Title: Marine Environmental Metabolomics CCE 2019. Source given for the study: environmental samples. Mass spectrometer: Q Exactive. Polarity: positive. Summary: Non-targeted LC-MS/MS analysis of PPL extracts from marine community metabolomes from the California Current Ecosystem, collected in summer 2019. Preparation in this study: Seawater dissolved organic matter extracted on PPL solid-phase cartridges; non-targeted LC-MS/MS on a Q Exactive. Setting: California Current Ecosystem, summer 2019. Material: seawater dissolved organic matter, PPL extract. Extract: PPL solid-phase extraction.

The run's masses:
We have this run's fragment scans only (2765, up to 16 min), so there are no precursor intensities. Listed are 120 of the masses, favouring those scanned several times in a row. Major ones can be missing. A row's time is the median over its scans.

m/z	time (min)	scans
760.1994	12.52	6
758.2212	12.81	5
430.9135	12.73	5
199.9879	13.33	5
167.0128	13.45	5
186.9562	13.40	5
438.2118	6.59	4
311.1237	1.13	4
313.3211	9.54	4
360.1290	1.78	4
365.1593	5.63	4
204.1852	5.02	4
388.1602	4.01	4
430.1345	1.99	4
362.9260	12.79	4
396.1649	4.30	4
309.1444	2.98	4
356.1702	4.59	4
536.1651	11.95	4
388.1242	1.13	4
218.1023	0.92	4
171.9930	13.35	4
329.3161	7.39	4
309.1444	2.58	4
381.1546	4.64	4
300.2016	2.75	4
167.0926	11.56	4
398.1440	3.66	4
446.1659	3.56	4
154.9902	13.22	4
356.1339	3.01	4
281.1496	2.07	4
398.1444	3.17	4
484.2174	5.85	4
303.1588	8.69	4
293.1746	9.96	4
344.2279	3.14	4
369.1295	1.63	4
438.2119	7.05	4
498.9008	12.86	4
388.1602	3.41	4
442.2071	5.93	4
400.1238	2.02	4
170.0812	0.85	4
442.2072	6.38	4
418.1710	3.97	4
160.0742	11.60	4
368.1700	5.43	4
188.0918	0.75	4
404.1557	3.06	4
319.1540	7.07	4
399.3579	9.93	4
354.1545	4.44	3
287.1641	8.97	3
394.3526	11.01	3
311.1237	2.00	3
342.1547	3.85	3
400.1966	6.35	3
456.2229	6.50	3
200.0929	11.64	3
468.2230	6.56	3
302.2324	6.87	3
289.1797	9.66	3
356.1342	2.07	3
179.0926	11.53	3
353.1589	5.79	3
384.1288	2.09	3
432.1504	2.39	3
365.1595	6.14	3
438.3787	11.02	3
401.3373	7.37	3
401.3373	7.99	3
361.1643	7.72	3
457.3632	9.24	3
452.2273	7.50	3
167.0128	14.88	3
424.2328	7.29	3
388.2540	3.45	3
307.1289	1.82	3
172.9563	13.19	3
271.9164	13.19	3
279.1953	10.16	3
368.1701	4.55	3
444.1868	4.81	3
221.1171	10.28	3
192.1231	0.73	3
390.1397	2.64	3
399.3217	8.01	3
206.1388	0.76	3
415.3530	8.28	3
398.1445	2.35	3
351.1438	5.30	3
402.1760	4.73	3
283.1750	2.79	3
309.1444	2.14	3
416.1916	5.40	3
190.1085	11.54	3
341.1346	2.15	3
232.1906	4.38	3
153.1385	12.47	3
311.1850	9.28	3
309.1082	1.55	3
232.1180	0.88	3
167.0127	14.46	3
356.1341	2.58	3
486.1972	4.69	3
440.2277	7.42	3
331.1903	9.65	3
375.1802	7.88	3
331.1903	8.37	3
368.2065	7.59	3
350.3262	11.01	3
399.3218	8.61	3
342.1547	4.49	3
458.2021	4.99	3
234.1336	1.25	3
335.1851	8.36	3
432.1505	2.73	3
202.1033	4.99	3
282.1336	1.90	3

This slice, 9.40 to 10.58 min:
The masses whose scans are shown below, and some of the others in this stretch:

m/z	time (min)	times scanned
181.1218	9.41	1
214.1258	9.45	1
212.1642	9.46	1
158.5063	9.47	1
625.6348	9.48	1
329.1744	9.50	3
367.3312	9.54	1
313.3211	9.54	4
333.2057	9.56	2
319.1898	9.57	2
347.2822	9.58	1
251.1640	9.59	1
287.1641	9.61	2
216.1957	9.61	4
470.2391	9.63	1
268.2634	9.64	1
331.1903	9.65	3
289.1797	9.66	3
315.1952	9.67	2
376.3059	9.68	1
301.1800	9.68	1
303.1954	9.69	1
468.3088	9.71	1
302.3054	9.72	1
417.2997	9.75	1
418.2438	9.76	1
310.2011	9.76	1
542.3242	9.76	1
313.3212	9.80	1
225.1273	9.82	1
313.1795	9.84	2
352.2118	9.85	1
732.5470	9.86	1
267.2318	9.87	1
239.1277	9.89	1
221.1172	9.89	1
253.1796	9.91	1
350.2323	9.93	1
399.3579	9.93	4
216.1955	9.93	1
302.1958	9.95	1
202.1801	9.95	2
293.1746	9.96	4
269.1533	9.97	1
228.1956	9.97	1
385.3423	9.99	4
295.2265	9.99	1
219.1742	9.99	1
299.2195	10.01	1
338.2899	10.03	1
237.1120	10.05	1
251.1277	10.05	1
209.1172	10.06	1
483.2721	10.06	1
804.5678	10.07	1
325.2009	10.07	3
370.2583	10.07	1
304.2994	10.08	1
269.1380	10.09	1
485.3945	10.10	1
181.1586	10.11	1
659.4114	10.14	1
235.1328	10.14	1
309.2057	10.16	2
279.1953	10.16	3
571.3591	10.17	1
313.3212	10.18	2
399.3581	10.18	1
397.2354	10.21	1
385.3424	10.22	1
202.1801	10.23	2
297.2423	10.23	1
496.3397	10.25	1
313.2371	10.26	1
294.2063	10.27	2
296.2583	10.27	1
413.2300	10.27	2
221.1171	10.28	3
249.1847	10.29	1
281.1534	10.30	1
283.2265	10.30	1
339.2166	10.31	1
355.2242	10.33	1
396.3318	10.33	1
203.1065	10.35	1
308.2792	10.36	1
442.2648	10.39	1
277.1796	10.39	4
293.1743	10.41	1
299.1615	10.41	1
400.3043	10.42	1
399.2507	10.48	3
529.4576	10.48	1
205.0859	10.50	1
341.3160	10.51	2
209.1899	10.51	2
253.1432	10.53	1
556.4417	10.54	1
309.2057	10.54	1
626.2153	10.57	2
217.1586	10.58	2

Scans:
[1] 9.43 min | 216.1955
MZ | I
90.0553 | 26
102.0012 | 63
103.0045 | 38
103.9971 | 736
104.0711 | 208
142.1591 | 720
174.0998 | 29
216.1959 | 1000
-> Ion formula probably C12H26NO2+.
Fragment ions:
  216.1959: C12H26NO2+ (precursor)
  142.1591: C9H20N+ (C3H6O2 lost)
  104.0711: C4H10NO2+ (C8H16 lost)

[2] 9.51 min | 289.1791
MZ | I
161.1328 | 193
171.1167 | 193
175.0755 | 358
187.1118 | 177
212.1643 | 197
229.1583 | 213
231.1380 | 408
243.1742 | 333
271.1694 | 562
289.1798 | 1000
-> Ion formula probably C18H25O3+.
Fragment ions:
  289.1798: C18H25O3+ (precursor)
  271.1694: C18H23O2+ (H2O lost)
  243.1742: C17H23O+ (CH2O2 lost)
  231.1380: C15H19O2+ (C3H6O lost)
  187.1118: C13H15O+ (C5H10O2 lost)
  175.0755: C11H11O2+ (C7H14O lost)
  171.1167: C13H15+ (C5H10O3 lost)
  161.1328: C12H17+ (C6H8O3 lost)

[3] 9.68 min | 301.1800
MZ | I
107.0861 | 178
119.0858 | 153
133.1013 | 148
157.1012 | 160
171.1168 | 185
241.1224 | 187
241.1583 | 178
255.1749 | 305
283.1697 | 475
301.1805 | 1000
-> Level 3: related to the [M+H-2H2O]+ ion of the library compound, C=C1C(=O)OC2C1CCC(C)C(CCC(=O)O)C2(C)O, with +C4H6 (+54.0470 Da). Ion formula C19H25O3+. The link is tentative.
Fragment ions:
  301.1805: C19H25O3+ (precursor)
  283.1697: C19H23O2+ (H2O lost)
  255.1749: C18H23O+ (CH2O2 lost)
  241.1224: C16H17O2+ (C3H8O lost)
  171.1168: C13H15+ (C6H10O3 lost)
  157.1012: C12H13+ (C7H12O3 lost)
  133.1013: C10H13+ (C9H12O3 lost)
  119.0858: C9H11+ (C10H14O3 lost)

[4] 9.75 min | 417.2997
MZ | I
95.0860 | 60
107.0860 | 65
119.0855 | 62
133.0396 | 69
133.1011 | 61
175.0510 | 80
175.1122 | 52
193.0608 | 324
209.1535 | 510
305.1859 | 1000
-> The ion at 209.1535 would be the monomer if this is a proton-bound dimer. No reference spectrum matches. Formula: undetermined. Low-mass fragments fit 133.1011 C10H13+, 119.0855 C9H11+, 107.0860 C8H11+, 95.0860 C7H11+.

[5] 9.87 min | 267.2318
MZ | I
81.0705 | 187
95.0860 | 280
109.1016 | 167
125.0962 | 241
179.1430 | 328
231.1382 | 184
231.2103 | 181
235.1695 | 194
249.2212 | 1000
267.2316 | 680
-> Ion formula C17H31O2+; adduct and structure open.
Fragment ions:
  267.2316: C17H31O2+ (precursor)
  249.2212: C17H29O+ (H2O lost)
  179.1430: C12H19O+ (C5H12O lost)
  125.0962: C8H13O+ (C9H18O lost)
  109.1016: C8H13+ (C9H18O2 lost)
  95.0860: C7H11+ (C10H20O2 lost)
  81.0705: C6H9+ (C11H22O2 lost)

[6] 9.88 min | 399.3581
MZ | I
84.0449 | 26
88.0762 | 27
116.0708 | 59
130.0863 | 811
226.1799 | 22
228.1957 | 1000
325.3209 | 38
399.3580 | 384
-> Ion C23H47N2O3+, likely [M+H]+ of C23H46N2O3; structure open. Likely class: Carboxylic acids and derivatives.
Fragment ions:
  399.3580: C23H47N2O3+ (precursor)
  228.1957: C13H26NO2+ (C10H21NO lost)
  130.0863: C6H12NO2+
  116.0708: C5H10NO2+

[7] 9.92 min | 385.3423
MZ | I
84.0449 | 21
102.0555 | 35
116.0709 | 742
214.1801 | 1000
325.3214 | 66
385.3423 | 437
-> Ion C22H45N2O3+, likely [M+H]+ of C22H44N2O3; structure open. Likely class: Organonitrogen compounds.
Fragment ions:
  385.3423: C22H45N2O3+ (precursor)
  325.3214: C20H41N2O+ (C2H4O2 lost)
  214.1801: C12H24NO2+ (C10H21NO lost)
  116.0709: C5H10NO2+

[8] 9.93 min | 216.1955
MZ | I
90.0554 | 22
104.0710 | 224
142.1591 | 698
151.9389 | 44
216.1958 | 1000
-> Ion C12H26NO2+, likely [M+H]+ of C12H25NO2; structure open. Likely class: Carboxylic acids and derivatives.
Fragment ions:
  216.1958: C12H26NO2+ (precursor)
  142.1591: C9H20N+ (C3H6O2 lost)
  104.0710: C4H10NO2+ (C8H16 lost)

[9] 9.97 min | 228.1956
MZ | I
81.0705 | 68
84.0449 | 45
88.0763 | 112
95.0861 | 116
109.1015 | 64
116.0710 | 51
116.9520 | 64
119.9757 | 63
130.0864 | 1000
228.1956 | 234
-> Ion formula C13H26NO2+; adduct and structure open.
Fragment ions:
  228.1956: C13H26NO2+ (precursor)
  130.0864: C6H12NO2+ (C7H14 lost)
  116.0710: C5H10NO2+ (C8H16 lost)
  109.1015: C8H13+ (C5H13NO2 lost)
  95.0861: C7H11+ (C6H15NO2 lost)
  88.0763: C4H10NO+ (C9H16O lost)
  84.0449: C4H6NO+ (C9H20O lost)
  81.0705: C6H9+ (C7H17NO2 lost)

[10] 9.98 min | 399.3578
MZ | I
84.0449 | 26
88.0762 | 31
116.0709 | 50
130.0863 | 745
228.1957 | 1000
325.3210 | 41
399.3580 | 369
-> Ion C23H47N2O3+, likely [M+H]+ of C23H46N2O3; structure open. Likely class: Carboxylic acids and derivatives.
Fragment ions:
  399.3580: C23H47N2O3+ (precursor)
  228.1957: C13H26NO2+ (C10H21NO lost)
  130.0863: C6H12NO2+
  116.0709: C5H10NO2+

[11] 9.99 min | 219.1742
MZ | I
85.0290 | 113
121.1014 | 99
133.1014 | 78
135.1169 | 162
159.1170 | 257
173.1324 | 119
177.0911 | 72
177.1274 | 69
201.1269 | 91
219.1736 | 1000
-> Ion formula C15H23O+; adduct and structure open.
Fragment ions:
  219.1736: C15H23O+ (precursor)
  177.1274: C12H17O+ (C3H6 lost)
  173.1324: C13H17+ (C2H6O lost)
  159.1170: C12H15+ (C3H8O lost)
  135.1169: C10H15+ (C5H8O lost)
  133.1014: C10H13+ (C5H10O lost)
  121.1014: C9H13+ (C6H10O lost)

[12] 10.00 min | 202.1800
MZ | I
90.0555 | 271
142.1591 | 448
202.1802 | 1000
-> Ion C11H24NO2+, likely [M+H]+ of C11H23NO2; structure open.
Fragment ions:
  202.1802: C11H24NO2+ (precursor)
  142.1591: C9H20N+ (C2H4O2 lost)
  90.0555: C3H8NO2+ (C8H16 lost)

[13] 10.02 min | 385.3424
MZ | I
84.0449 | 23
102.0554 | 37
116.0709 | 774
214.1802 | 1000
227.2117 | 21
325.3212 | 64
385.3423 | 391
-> Ion C22H45N2O3+, likely [M+H]+ of C22H44N2O3; structure open. Likely class: Organonitrogen compounds.
Fragment ions:
  385.3423: C22H45N2O3+ (precursor)
  214.1802: C12H24NO2+ (C10H21NO lost)
  116.0709: C5H10NO2+

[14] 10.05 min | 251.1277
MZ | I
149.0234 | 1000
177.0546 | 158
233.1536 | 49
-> Ion C14H19O4+, likely [M+H]+ of C14H18O4; structure open. Likely class: Benzene and substituted derivatives.
Fragment ions:
  177.0546: C10H9O3+ (C4H10O lost)
  149.0234: C8H5O3+ (C6H14O lost)

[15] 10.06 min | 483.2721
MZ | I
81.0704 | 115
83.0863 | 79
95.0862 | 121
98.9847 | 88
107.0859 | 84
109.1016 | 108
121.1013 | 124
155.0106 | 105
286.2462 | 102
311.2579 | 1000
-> Ion formula C22H44O9P+; adduct and structure open.

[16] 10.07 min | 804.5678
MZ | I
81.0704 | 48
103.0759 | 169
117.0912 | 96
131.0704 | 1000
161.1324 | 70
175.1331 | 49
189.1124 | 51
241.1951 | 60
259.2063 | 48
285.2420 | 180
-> Ion formula probably C39H82NO15+.
Fragment ions:
  259.2063: C18H27O+
  241.1951: C18H25+
  189.1124: C9H17O4+
  175.1331: C9H19O3+
  161.1324: C12H17+
  131.0704: C6H11O3+
  117.0912: C6H13O2+
  103.0759: C5H11O2+
  81.0704: C6H9+
Candidates for C39H78O15 [M+NH4]+, with the chance of each:
  CC(O)COC(C)COC(C)COC(C)COC(C)COC(C)COC(C)COC(C)COC(C)COC(C)COC(C)COC(C)COCCC(=O)O: 0.08
  CC(O)COC(C)COC(C)COC(C)COC(C)COC(C)COC(C)COC(C)COC(C)COC(C)COC(C)COC(C)COC(C)C(=O)O (in silico): 0.06
  something else: 0.86

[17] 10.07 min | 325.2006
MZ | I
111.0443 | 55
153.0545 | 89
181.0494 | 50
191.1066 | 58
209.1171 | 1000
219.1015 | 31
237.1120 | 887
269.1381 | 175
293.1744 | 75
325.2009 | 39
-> Ion C18H29O5+, likely [M+H]+ of C18H28O5; structure open.

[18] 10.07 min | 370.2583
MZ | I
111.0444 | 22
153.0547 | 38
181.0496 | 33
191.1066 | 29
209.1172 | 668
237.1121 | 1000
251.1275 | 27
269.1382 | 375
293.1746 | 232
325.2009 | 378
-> Ion formula probably C20H36NO5+.

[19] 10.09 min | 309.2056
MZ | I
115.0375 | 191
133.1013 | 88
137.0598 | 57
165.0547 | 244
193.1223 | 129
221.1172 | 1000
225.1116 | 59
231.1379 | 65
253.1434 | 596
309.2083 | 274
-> Ion C18H29O4+, likely [M+H]+ of C18H28O4; structure open.
Fragment ions:
  309.2083: C18H29O4+ (precursor)
  253.1434: C14H21O4+ (C4H8 lost)
  231.1379: C15H19O2+
  221.1172: C13H17O3+ (C5H12O lost)
  193.1223: C12H17O2+ (C6H12O2 lost)
  165.0547: C9H9O3+ (C9H20O lost)
  137.0598: C8H9O2+ (C10H20O2 lost)
  133.1013: C10H13+ (C8H16O4 lost)

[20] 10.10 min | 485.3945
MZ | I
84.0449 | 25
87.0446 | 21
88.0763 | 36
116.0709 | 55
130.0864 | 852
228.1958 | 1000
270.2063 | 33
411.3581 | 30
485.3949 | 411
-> Ion formula probably C27H53N2O5+.
Fragment ions:
  485.3949: C27H53N2O5+ (precursor)
  228.1958: C13H26NO2+
  130.0864: C6H12NO2+
  116.0709: C5H10NO2+

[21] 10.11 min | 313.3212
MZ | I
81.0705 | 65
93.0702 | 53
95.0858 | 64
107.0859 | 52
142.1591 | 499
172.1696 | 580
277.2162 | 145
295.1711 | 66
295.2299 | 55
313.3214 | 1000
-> Ion C19H41N2O+, likely [M+H]+ of C19H40N2O; structure open. Likely class: Carboxylic acids and derivatives.
Fragment ions:
  313.3214: C19H41N2O+ (precursor)
  172.1696: C10H22NO+ (C9H19N lost)
  142.1591: C9H20N+ (C10H21NO lost)
  107.0859: C8H11+
  95.0858: C7H11+
  93.0702: C7H9+
  81.0705: C6H9+

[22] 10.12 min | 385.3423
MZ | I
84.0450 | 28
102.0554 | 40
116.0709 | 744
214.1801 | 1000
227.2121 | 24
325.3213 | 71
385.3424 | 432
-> Ion C22H45N2O3+, likely [M+H]+ of C22H44N2O3; structure open.
Fragment ions:
  385.3424: C22H45N2O3+ (precursor)
  214.1801: C12H24NO2+ (C10H21NO lost)
  116.0709: C5H10NO2+
  102.0554: C4H8NO2+

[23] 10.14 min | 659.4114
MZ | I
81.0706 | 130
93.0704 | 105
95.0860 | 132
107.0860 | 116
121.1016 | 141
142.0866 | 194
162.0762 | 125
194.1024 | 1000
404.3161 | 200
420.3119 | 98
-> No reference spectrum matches. Formula: undetermined. Low-mass fragments fit 142.0866 C7H12NO2+, 121.1016 C9H13+, 107.0860 C8H11+, 95.0860 C7H11+, 93.0704 C7H9+, 81.0706 C6H9+.

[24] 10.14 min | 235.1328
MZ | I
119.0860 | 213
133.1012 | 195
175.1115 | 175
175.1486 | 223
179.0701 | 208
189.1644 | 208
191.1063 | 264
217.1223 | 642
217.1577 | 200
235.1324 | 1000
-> Ion C14H19O3+, likely [M+H]+ of C14H18O3; structure open.
Fragment ions:
  235.1324: C14H19O3+ (precursor)
  217.1223: C14H17O2+ (H2O lost)
  191.1063: C12H15O2+ (C2H4O lost)
  179.0701: C10H11O3+ (C4H8 lost)
  175.1115: C12H15O+ (C2H4O2 lost)
  133.1012: C10H13+ (C4H6O3 lost)
  119.0860: C9H11+ (C5H8O3 lost)

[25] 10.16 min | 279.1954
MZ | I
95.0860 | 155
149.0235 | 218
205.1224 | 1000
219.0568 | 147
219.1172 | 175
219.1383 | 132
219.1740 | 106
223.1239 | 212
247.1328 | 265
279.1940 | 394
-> Ion formula C17H27O3+; adduct and structure open.
Fragment ions:
  279.1940: C17H27O3+ (precursor)
  219.1383: C14H19O2+ (C3H8O lost)
  205.1224: C13H17O2+ (C4H10O lost)
  95.0860: C7H11+ (C10H16O3 lost)

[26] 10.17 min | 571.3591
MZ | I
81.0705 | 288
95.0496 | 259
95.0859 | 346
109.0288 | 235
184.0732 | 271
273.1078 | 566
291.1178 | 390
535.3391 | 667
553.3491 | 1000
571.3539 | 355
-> Ion formula probably C30H53NO7P+. What was isolated is the M+1 isotope of that ion.

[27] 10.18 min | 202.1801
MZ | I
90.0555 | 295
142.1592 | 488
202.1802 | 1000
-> Ion C11H24NO2+, likely [M+H]+ of C11H23NO2; structure open. Likely class: Carboxylic acids and derivatives.
Fragment ions:
  202.1802: C11H24NO2+ (precursor)
  142.1592: C9H20N+ (C2H4O2 lost)
  90.0555: C3H8NO2+ (C8H16 lost)

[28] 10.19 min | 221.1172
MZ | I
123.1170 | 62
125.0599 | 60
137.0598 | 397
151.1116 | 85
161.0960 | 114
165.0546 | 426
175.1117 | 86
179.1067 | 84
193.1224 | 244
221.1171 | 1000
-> Ion formula C13H17O3+; adduct and structure open.
Fragment ions:
  221.1171: C13H17O3+ (precursor)
  193.1224: C12H17O2+ (CO lost)
  179.1067: C11H15O2+ (C2H2O lost)
  175.1117: C12H15O+ (CH2O2 lost)
  165.0546: C9H9O3+ (C4H8 lost)
  161.0960: C11H13O+ (C2H4O2 lost)
  151.1116: C10H15O+ (C3H2O2 lost)
  137.0598: C8H9O2+ (C5H8O lost)
  125.0599: C7H9O2+ (C6H8O lost)
  123.1170: C9H15+ (C4H2O3 lost)

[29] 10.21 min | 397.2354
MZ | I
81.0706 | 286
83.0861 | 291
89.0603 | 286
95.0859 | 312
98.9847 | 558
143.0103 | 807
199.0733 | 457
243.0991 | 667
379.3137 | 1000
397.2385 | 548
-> Ion formula probably C25H33O4+. A better scan would help confirm this.
Fragment ions:
  397.2385: C25H33O4+ (precursor)
  95.0859: C7H11+
  83.0861: C6H11+
  81.0706: C6H9+
Candidates for C25H32O4 [M+H]+, with the chance of each:
  Melengestrol acetate, C=C1CC2C3C=C(C)C4=CC(=O)CCC4(C)C3CCC2(C)C1(OC(C)=O)C(C)=O: 0.20
  something else: 0.80

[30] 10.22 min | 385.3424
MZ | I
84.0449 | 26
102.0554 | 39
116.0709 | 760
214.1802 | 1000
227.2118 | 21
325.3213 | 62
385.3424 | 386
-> Ion C22H45N2O3+, likely [M+H]+ of C22H44N2O3; structure open. Likely class: Organonitrogen compounds.
Fragment ions:
  385.3424: C22H45N2O3+ (precursor)
  214.1802: C12H24NO2+ (C10H21NO lost)
  116.0709: C5H10NO2+

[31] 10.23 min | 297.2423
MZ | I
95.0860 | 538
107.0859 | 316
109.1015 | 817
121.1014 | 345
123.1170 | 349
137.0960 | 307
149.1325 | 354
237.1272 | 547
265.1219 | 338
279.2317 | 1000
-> Ion C18H33O3+, likely [M+H]+ of C18H32O3; structure open.
Fragment ions:
  149.1325: C11H17+ (C7H16O3 lost)
  137.0960: C9H13O+ (C9H20O2 lost)
  123.1170: C9H15+ (C9H18O3 lost)
  121.1014: C9H13+ (C9H20O3 lost)
  109.1015: C8H13+ (C10H20O3 lost)
  107.0859: C8H11+ (C10H22O3 lost)
  95.0860: C7H11+

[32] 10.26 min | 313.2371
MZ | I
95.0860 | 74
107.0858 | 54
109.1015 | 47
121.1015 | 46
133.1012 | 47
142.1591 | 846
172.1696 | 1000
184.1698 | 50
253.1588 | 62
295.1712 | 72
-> Ion formula C18H33O4+; adduct and structure open. A better scan would help confirm this.

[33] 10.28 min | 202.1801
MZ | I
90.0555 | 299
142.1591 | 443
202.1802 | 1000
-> Ion C11H24NO2+, likely [M+H]+ of C11H23NO2; structure open.
Fragment ions:
  202.1802: C11H24NO2+ (precursor)
  142.1591: C9H20N+ (C2H4O2 lost)
  90.0555: C3H8NO2+ (C8H16 lost)

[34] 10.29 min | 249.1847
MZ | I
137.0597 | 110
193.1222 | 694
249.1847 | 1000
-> [M+H]+ of C16H24O2, probably 3',5'-Bis(tert-butyl)-4'-hydroxyacetophenone, CC(=O)c1cc(C(C)(C)C)c(O)c(C(C)(C)C)c1.
Fragment ions:
  249.1847: C16H25O2+ (precursor)
  193.1222: C12H17O2+ (piece *c1cc(C(C)=O)cc(C(C)(C)C)c1O)
  137.0597: C8H9O2+ (C8H16 lost)
Candidates for C16H24O2 [M+H]+, with the chance of each:
  3',5'-Bis(tert-butyl)-4'-hydroxyacetophenone, CC(=O)c1cc(C(C)(C)C)c(O)c(C(C)(C)C)c1: 0.86
  1-(3,5-dibutyl-4-hydroxyphenyl)ethanone, CCCCc1cc(C(C)=O)cc(CCCC)c1O: 0.04
  something else: 0.10

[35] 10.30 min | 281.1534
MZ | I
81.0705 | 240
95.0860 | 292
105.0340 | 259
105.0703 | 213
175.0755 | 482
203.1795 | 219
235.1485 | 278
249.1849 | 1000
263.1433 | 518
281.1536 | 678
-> Ion formula C19H21O2+; adduct and structure open.
Fragment ions:
  281.1536: C19H21O2+ (precursor)
  263.1433: C19H19O+ (H2O lost)
  235.1485: C18H19+ (CH2O2 lost)
  175.0755: C11H11O2+ (C8H10 lost)
  105.0703: C8H9+ (C11H12O2 lost)
  105.0340: C7H5O+ (C12H16O lost)
  95.0860: C7H11+ (C12H10O2 lost)
  81.0705: C6H9+

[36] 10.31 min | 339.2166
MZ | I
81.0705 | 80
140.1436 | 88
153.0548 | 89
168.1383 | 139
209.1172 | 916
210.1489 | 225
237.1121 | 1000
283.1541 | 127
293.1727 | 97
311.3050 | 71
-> Ion C19H31O5+, likely [M+H]+ of C19H30O5; structure open.
Fragment ions:
  283.1541: C15H23O5+ (C4H8 lost)
  237.1121: C13H17O4+ (C6H14O lost)
  209.1172: C12H17O3+ (C7H14O2 lost)
  153.0548: C8H9O3+ (C11H22O2 lost)
  81.0705: C6H9+

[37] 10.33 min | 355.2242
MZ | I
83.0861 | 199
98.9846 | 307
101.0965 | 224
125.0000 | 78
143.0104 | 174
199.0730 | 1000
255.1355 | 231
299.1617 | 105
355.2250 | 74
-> Ion C16H36O6P+, likely [M+H]+ of C16H35O6P; structure open. Likely class: Organic phosphoric acids and derivatives.
Fragment ions:
  355.2250: C16H36O6P+ (precursor)
  255.1355: C10H24O5P+ (C6H12O lost)
  199.0730: C6H16O5P+ (C10H20O lost)
  143.0104: C2H8O5P+
  125.0000: C2H6O4P+
  101.0965: C6H13O+
  98.9846: H4O4P+
  83.0861: C6H11+
Candidates for C16H35O6P [M+H]+, with the chance of each:
  CCCCOCCOP(=O)(OCCCC)OCCOCCCC (in silico): 0.22
  something else: 0.78

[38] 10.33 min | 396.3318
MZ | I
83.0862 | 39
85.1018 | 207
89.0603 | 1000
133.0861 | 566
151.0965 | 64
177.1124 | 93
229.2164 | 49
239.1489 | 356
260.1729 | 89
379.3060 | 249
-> Tentatively 2-[2-[2-[2-(2-decoxyethoxy)ethoxy]ethoxy]ethoxy]ethanol, CCCCCCCCCCOCCOCCOCCOCCOCCO or a related isomer (C20H42O6, [M+NH4]+). Likely class: Organooxygen compounds.
Fragment ions:
  379.3060: C20H43O6+ (NH3 lost)
  239.1489: C10H23O6+ (C10H23N lost)
  177.1124: C8H17O4+
  151.0965: C6H15O4+
  133.0861: C6H13O3+
  89.0603: C4H9O2+
  85.1018: C6H13+

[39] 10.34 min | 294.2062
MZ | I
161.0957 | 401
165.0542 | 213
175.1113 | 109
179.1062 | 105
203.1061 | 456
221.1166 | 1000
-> Ion formula C17H28NO3+; adduct and structure open. A better scan would help confirm this.

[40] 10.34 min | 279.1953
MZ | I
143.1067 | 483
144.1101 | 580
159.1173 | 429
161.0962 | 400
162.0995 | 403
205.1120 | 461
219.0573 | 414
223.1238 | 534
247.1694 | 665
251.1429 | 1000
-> Ion formula C17H27O3+; adduct and structure open. A better scan would help confirm this.
Fragment ions:
  247.1694: C16H23O2+ (CH4O lost)
  161.0962: C11H13O+ (C6H14O2 lost)
  159.1173: C12H15+ (C5H12O3 lost)
  143.1067: C8H15O2+ (C9H12O lost)

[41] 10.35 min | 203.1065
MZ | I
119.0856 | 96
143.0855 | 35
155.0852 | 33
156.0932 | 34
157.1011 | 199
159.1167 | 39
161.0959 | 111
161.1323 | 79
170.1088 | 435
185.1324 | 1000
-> Ion formula C13H15O2+; adduct and structure open.

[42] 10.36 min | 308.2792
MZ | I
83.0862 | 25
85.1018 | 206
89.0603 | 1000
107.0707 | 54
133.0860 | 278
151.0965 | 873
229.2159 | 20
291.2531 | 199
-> Tentatively 2-[2-(2-decoxyethoxy)ethoxy]ethanol, CCCCCCCCCCOCCOCCOCCO or a related isomer (C16H34O4, [M+NH4]+). Likely class: Organooxygen compounds.
Fragment ions:
  291.2531: C16H35O4+ (NH3 lost)
  151.0965: C6H15O4+ (C10H23N lost)
  107.0707: C4H11O3+
  85.1018: C6H13+

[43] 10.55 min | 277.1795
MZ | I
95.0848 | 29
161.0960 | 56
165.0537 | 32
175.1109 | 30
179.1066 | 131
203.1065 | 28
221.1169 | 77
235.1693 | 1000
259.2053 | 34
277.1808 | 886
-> Ion formula C17H25O3+; adduct and structure open. A better scan would help confirm this.
Fragment ions:
  277.1808: C17H25O3+ (precursor)
  235.1693: C15H23O2+ (C2H2O lost)
  179.1066: C11H15O2+ (C6H10O lost)
  161.0960: C11H13O+ (C6H12O2 lost)

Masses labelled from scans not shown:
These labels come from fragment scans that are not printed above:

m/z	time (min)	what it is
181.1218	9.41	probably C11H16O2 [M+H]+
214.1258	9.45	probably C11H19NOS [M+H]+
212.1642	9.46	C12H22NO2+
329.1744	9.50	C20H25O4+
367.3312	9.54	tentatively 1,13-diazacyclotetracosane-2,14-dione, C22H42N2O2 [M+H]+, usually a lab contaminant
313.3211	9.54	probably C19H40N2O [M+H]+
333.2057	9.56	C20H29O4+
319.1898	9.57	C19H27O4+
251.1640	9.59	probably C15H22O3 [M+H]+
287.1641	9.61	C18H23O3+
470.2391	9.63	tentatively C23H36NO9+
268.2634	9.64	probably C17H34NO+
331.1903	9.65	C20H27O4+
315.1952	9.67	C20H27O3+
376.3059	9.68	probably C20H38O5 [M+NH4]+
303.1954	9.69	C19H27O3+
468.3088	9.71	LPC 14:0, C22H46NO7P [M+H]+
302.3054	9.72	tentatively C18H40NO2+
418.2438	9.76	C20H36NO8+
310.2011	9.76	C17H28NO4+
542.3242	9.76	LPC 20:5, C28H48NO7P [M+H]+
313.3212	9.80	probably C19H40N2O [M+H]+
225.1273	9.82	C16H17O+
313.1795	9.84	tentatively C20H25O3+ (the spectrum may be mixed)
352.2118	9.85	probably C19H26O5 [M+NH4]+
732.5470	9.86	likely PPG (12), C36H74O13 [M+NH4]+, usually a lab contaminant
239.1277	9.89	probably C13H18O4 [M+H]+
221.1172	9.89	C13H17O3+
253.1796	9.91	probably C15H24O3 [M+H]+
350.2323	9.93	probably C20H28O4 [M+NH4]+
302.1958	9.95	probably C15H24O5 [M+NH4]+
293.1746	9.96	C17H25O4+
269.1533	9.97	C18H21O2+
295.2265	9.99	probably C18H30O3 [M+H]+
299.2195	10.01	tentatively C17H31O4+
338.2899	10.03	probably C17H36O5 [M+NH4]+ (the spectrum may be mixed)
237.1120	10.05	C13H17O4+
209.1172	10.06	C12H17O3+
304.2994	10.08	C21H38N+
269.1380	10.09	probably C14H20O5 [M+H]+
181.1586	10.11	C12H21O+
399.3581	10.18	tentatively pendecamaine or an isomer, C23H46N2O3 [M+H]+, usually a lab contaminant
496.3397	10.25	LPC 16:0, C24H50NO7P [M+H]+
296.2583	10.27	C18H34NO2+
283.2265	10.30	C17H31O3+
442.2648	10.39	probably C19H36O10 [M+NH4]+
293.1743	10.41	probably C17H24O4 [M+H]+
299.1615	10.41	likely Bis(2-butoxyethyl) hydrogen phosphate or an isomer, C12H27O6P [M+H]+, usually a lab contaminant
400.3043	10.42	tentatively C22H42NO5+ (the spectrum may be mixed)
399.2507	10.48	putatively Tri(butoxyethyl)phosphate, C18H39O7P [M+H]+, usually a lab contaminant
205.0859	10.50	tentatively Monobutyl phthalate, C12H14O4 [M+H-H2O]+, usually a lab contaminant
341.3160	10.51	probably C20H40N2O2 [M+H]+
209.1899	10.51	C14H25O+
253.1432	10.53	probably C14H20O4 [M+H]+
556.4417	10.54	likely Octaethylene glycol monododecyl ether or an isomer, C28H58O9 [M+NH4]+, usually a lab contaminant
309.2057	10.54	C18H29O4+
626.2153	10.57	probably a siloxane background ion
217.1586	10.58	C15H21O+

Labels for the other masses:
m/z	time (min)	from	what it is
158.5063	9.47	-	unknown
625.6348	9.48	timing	probably [2M+H]+ of the molecule that gives 313.3211 (C19H40N2O)
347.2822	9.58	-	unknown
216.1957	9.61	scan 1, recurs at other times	tentatively C12H26NO2+ (perhaps background, or a peak's tail)
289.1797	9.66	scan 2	tentatively C18H25O3+
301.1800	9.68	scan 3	C19H25O3+
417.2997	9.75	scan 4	unknown
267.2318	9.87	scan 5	C17H31O2+
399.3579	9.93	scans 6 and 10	probably C23H46N2O3 [M+H]+
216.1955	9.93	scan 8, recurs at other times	probably C12H25NO2 [M+H]+ (perhaps background, or a peak's tail)
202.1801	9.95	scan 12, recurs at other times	probably C11H23NO2 [M+H]+ (perhaps background, or a peak's tail)
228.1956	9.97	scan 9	C13H26NO2+
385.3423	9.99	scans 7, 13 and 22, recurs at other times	probably C22H44N2O3 [M+H]+ (perhaps background, or a peak's tail)
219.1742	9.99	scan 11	C15H23O+
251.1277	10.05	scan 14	probably C14H18O4 [M+H]+
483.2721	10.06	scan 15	probably C22H44O9P+
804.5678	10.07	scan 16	tentatively C39H82NO15+
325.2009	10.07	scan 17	probably C18H28O5 [M+H]+
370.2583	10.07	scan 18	tentatively C20H36NO5+
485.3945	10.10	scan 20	tentatively C27H53N2O5+
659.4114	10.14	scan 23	unknown
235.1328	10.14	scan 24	probably C14H18O3 [M+H]+
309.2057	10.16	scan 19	probably C18H28O4 [M+H]+
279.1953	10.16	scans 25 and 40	C17H27O3+
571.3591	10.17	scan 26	perhaps an isotope peak of C30H53NO7P+
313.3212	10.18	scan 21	probably C19H40N2O [M+H]+
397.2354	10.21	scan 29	tentatively C25H33O4+
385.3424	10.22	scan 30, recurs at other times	probably C22H44N2O3 [M+H]+ (perhaps background, or a peak's tail)
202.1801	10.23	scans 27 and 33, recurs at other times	probably C11H23NO2 [M+H]+ (perhaps background, or a peak's tail)
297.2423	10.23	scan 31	probably C18H32O3 [M+H]+
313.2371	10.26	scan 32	probably C18H33O4+
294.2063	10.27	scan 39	probably C17H28NO3+
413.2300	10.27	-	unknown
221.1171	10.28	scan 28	C13H17O3+
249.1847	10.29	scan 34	likely 3',5'-Bis(tert-butyl)-4'-hydroxyacetophenone, C16H24O2 [M+H]+, usually a lab contaminant
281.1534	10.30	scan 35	C19H21O2+
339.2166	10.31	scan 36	probably C19H30O5 [M+H]+
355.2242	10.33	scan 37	probably C16H35O6P [M+H]+
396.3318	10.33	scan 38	tentatively 2-[2-[2-[2-(2-decoxyethoxy)ethoxy]ethoxy]ethoxy]ethanol or an isomer, C20H42O6 [M+NH4]+, usually a lab contaminant
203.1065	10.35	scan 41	probably C13H15O2+
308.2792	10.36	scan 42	tentatively 2-[2-(2-decoxyethoxy)ethoxy]ethanol or an isomer, C16H34O4 [M+NH4]+, usually a lab contaminant
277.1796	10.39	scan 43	probably C17H25O3+
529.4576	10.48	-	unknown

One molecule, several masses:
- At 9.54 min, 2 masses probably come from one molecule, C19H40N2O: 313.3211 [M+H]+ and 625.6348 [2M+H]+.